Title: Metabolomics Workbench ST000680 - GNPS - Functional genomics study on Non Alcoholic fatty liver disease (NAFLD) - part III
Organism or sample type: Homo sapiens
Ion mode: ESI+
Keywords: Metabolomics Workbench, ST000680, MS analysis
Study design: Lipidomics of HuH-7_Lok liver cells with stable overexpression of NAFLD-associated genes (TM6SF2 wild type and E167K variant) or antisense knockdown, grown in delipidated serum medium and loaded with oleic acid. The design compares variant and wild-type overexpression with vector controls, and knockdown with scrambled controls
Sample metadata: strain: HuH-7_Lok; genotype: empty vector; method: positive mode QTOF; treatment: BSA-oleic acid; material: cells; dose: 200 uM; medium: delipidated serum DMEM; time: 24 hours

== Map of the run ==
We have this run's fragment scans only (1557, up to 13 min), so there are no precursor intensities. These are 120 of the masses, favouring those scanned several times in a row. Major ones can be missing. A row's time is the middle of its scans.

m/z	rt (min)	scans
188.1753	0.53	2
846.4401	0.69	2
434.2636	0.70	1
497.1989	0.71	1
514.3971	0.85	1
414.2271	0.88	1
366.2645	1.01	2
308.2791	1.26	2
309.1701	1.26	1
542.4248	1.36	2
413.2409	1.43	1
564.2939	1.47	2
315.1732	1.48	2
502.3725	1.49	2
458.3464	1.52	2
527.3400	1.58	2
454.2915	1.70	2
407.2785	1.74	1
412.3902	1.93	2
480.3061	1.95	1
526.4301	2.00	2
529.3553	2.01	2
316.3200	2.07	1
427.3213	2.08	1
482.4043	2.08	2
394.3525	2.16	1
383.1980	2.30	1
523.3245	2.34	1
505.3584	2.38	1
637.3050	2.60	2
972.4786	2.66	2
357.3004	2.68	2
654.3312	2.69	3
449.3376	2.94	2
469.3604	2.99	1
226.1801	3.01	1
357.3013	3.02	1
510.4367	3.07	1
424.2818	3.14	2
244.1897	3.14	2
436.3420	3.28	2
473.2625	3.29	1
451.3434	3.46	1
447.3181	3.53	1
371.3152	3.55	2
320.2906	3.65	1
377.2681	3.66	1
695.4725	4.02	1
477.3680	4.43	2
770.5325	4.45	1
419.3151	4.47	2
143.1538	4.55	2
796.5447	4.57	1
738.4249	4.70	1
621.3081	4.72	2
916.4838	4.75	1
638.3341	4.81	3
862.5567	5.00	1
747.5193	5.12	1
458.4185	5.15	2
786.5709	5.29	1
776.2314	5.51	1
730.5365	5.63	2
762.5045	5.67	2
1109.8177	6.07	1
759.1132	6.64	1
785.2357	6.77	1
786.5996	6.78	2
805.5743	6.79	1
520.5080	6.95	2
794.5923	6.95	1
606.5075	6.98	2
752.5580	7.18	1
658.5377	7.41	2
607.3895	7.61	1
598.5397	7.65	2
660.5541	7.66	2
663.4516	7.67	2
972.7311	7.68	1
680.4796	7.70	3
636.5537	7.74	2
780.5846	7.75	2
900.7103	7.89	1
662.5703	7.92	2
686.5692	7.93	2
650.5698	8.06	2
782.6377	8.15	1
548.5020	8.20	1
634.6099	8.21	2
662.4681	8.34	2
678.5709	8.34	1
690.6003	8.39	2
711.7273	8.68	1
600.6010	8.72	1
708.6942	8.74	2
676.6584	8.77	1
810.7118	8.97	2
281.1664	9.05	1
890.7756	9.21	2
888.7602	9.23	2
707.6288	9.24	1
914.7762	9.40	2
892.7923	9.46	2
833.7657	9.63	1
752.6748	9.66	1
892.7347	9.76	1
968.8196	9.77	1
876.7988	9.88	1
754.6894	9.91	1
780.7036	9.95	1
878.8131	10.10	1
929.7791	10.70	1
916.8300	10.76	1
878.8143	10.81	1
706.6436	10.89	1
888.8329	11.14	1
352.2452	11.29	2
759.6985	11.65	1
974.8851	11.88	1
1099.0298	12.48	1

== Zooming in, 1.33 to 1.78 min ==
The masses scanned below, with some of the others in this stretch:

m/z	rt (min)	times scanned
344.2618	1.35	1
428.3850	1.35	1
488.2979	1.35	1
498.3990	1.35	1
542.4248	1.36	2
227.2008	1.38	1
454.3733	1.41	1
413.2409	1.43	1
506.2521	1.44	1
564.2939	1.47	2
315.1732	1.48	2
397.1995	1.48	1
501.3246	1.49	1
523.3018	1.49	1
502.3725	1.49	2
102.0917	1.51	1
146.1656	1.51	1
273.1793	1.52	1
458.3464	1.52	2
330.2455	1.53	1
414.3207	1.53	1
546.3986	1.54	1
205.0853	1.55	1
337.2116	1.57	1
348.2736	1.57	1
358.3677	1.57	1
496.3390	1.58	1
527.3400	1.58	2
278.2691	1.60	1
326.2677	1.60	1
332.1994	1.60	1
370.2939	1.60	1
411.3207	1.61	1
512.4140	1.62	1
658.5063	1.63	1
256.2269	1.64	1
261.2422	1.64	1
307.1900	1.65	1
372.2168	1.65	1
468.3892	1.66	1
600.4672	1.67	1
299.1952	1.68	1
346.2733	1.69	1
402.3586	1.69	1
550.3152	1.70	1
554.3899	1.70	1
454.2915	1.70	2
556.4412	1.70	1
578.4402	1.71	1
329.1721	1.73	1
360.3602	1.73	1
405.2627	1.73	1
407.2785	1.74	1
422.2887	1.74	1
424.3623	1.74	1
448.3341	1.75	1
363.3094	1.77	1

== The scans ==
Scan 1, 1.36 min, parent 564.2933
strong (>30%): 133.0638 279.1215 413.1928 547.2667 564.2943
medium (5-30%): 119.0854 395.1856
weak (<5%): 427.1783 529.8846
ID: Ion C33H42NO7+, likely [M+NH4]+ of C33H38O7; structure open.
Peak assignments: 119.0854 C9H11+; 133.0638 C9H9O+; 279.1215 C15H19O5+; 395.1856 C24H27O5+; 413.1928 C24H29O6+; 547.2667 C33H39O7+ loss of NH3; 564.2943 precursor

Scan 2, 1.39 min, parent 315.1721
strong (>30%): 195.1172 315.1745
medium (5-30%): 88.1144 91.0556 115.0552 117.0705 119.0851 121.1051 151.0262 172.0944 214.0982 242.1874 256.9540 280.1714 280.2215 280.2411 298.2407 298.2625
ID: Small ions: 119.0851 C9H11+, 117.0705 C9H9+.

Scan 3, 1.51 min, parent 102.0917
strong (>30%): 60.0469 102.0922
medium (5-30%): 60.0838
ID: Best ion formula, uncertain: C5H12NO+.

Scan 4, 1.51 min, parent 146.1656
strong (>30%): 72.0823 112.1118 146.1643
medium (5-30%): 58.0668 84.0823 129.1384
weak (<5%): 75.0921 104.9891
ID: Best ion formula, uncertain: C7H20N3+. This scan alone may not settle the call. Much of the strong signal is not assigned to this ion.

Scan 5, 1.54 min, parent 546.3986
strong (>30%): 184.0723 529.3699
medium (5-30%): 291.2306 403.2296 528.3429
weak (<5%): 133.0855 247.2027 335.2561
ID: Unknown.

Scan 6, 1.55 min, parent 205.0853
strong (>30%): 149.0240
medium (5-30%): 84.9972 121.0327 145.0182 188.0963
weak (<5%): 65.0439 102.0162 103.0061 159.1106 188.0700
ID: Best ion formula, uncertain: C12H13O3+. Possibly formed in the source.
Peak assignments: 149.0240 C8H5O3+ loss of C4H8

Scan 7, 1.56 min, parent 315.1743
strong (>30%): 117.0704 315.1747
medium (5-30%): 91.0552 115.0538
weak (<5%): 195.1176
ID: Best ion formula, uncertain: C23H23O+.
Peak assignments: 91.0552 C7H7+; 115.0538 C9H7+; 117.0704 C9H9+; 315.1747 precursor

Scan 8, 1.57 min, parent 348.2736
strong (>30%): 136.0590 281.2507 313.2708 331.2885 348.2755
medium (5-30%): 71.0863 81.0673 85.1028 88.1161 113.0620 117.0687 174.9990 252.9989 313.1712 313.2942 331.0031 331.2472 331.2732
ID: Neutral losses: NH3 to 331.2472. Small ions: 71.0863 C5H11+.

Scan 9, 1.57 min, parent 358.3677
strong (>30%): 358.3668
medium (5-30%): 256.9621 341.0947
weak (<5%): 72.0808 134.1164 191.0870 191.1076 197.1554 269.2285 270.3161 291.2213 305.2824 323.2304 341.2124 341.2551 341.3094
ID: Best ion formula, uncertain: C22H48NO2+.

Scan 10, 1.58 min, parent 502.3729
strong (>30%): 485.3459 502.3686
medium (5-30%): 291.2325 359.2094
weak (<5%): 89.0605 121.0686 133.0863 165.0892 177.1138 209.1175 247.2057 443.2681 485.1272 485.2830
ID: Neutral losses: NH3 to 485.3459. Small ions: 133.0863 C6H13O3+.

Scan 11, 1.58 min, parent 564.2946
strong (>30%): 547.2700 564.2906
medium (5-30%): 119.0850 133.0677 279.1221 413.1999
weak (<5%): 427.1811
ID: Neutral losses: NH3 to 547.2700. Small ions: 119.0850 C9H11+.

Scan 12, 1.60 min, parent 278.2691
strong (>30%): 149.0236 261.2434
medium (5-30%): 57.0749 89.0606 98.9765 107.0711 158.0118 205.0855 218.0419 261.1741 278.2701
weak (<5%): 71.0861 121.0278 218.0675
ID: Neutral losses: NH3 to 261.2434. Small ions: 107.0711 C4H11O3+.

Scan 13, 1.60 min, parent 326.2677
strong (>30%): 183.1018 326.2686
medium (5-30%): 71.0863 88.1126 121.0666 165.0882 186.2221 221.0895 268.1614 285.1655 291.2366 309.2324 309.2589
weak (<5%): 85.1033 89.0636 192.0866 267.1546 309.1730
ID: Formula candidates: C19H36NO3+, score 0.85. If right, neutral C19H35NO3, [M+H]+. Under C19H36NO3+: fragments: 186.2221 C12H28N+, 183.1018 C10H15O3+, 88.1126 C5H14N+, 71.0863 C5H11+.

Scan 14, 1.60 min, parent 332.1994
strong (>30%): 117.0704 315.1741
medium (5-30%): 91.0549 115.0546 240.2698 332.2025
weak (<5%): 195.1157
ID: Best ion formula, uncertain: C23H26NO+.
Peak assignments: 91.0549 C7H7+; 115.0546 C9H7+; 117.0704 C9H9+; 315.1741 C23H23O+ loss of NH3; 332.2025 precursor

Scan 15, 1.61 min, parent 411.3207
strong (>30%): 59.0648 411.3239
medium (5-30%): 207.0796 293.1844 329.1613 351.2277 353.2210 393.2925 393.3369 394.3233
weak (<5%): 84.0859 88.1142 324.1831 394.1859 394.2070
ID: The ion is C23H43N2O4+. Another ion of the same compound would help confirm this.

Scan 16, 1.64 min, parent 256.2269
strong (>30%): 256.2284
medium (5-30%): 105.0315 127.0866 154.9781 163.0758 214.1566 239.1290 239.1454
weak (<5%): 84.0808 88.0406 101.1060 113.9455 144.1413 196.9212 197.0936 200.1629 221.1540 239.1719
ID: Small ions: 84.0808 C5H10N+.

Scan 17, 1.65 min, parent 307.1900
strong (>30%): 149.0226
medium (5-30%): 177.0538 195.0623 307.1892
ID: Tentatively 2-O-(3-methylbutyl) 1-O-pentyl benzene-1,2-dicarboxylate, CCCCCOC(=O)c1ccccc1C(=O)OCCC(C)C or a related isomer (C18H26O4, [M+H]+). Class: Benzene and substituted derivatives.
Peak assignments: 149.0226 C8H5O3+; 177.0538 C10H9O3+; 307.1892 precursor

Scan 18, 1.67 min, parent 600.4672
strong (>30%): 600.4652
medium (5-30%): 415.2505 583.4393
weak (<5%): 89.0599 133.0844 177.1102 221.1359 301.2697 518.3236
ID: Best ion formula, uncertain: C30H66NO10+. This scan alone may not settle the call.

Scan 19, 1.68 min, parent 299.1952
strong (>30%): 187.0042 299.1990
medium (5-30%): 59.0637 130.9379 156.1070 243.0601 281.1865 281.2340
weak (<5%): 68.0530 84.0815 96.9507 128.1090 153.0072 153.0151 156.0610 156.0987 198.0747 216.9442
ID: Neutral losses: H2O to 281.1865. Small ions: 84.0815 C5H10N+.

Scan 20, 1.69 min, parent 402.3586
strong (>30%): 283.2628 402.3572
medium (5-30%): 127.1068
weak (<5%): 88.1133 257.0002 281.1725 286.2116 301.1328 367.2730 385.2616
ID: Formula candidates: C23H48NO4+, score 0.09.

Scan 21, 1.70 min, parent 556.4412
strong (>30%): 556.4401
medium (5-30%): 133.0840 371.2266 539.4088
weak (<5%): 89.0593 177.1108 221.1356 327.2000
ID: Tentatively Octaethylene glycol monododecyl ether, CCCCCCCCCCCCOCCOCCOCCOCCOCCOCCOCCOCCO or a related isomer (C28H58O9, [M+NH4]+). Class: Organooxygen compounds. This scan alone may not settle the call.
Peak assignments: 89.0593 C4H9O2+; 327.2000 C14H31O8+; 371.2266 C16H35O9+; 556.4401 precursor

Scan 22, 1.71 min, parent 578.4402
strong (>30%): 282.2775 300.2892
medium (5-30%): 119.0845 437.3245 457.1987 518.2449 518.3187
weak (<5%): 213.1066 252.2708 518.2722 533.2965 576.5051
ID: Formula candidates: C34H60NO6+, score 0.36.

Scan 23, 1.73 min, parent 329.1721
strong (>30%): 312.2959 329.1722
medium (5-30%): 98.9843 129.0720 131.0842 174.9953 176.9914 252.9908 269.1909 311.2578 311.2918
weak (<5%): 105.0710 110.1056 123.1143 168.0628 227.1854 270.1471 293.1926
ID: Comes out with scan 17, and together they fit one molecule, C18H26O4, as [M+H]+ there and [M+Na]+ here. So this ion is probably C18H26NaO4+.

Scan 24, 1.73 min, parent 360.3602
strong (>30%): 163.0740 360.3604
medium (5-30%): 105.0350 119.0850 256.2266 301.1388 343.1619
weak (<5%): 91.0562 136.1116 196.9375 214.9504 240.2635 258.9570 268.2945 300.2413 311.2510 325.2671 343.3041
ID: The ion is C25H46N+. This scan alone may not settle the call.

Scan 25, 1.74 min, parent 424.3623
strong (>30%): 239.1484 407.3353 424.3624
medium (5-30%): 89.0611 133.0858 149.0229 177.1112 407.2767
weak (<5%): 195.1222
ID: Tentatively Laureth-5, CCCCCCCCCCCCOCCOCCOCCOCCOCCO or a related isomer (C22H46O6, [M+NH4]+). Class: Organooxygen compounds.
Peak assignments: 239.1484 C10H23O6+; 407.3353 C22H47O6+ loss of NH3; 424.3624 precursor

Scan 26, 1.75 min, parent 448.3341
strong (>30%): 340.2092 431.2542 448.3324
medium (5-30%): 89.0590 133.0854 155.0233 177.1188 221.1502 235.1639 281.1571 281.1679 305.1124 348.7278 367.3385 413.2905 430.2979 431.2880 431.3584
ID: Small ions: 89.0590 C4H9O2+.

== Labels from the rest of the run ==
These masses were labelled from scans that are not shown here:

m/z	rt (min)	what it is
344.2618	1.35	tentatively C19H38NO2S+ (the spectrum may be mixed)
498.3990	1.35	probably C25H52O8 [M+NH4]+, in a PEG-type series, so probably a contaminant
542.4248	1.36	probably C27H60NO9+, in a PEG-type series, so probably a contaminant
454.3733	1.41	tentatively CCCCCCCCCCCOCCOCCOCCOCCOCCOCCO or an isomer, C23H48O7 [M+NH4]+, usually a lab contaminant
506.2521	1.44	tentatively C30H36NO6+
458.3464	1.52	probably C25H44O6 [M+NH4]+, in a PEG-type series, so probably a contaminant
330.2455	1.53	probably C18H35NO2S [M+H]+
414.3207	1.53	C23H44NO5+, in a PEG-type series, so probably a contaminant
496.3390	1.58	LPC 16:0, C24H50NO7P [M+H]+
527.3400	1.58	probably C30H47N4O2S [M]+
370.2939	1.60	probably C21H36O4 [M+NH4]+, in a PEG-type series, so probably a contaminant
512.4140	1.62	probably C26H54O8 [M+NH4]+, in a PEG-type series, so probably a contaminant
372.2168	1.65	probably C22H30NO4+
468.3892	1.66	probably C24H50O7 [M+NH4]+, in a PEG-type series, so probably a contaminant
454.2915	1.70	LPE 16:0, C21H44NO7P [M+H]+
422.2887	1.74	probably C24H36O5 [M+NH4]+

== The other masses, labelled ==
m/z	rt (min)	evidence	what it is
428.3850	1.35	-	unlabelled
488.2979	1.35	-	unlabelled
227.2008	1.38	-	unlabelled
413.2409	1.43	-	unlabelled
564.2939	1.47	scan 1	probably C33H38O7 [M+NH4]+
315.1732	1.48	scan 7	tentatively C23H23O+
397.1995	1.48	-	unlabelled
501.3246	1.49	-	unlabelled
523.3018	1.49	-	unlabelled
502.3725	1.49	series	likely a PEG-type polymer or detergent, one of a series 44.026 Da apart in neutral mass
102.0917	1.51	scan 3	tentatively C5H12NO+
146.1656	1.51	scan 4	tentatively C7H20N3+ (the spectrum may be mixed)
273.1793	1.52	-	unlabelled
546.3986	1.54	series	likely a PEG-type polymer or detergent, one of a series 44.026 Da apart in neutral mass
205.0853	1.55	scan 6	tentatively C12H13O3+
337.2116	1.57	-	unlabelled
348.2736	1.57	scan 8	unlabelled
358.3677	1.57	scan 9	tentatively C22H48NO2+
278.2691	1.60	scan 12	unlabelled
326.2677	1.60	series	likely a PEG-type polymer or detergent, one of a series 44.026 Da apart in neutral mass
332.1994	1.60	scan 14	tentatively C23H26NO+
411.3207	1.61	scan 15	probably C23H43N2O4+
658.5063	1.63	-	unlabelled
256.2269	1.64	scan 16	unlabelled
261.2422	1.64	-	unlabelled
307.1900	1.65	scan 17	tentatively 2-O-(3-methylbutyl) 1-O-pentyl benzene-1,2-dicarboxylate or an isomer, C18H26O4 [M+H]+, usually a lab contaminant
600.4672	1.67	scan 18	tentatively C30H66NO10+, in a PEG-type series, so probably a contaminant
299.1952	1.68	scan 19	unlabelled
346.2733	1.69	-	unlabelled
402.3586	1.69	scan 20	unlabelled
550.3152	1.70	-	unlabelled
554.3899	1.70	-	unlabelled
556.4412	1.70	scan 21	tentatively Octaethylene glycol monododecyl ether or an isomer, C28H58O9 [M+NH4]+, usually a lab contaminant
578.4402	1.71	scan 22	unlabelled
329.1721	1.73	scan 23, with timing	probably [M+Na]+ of the molecule that gives 307.1900 (C18H26O4), usually a lab contaminant
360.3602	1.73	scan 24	probably C25H46N+
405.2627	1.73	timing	probably [M+H]+ of the molecule that gives 422.2887 (C24H36O5)
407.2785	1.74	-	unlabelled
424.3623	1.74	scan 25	tentatively Laureth-5 or an isomer, C22H46O6 [M+NH4]+, usually a lab contaminant
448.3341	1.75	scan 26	unlabelled
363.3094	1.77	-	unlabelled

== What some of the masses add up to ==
- At 1.65 min, 2 masses probably come from one molecule, tentatively 2-O-(3-methylbutyl) 1-O-pentyl benzene-1,2-dicarboxylate or an isomer (C18H26O4), usually a lab contaminant: 307.1900 [M+H]+ and 329.1721 [M+Na]+.
- At 1.74 min, 2 masses probably come from one molecule, C24H36O5: 422.2887 [M+NH4]+ and 405.2627 [M+H]+.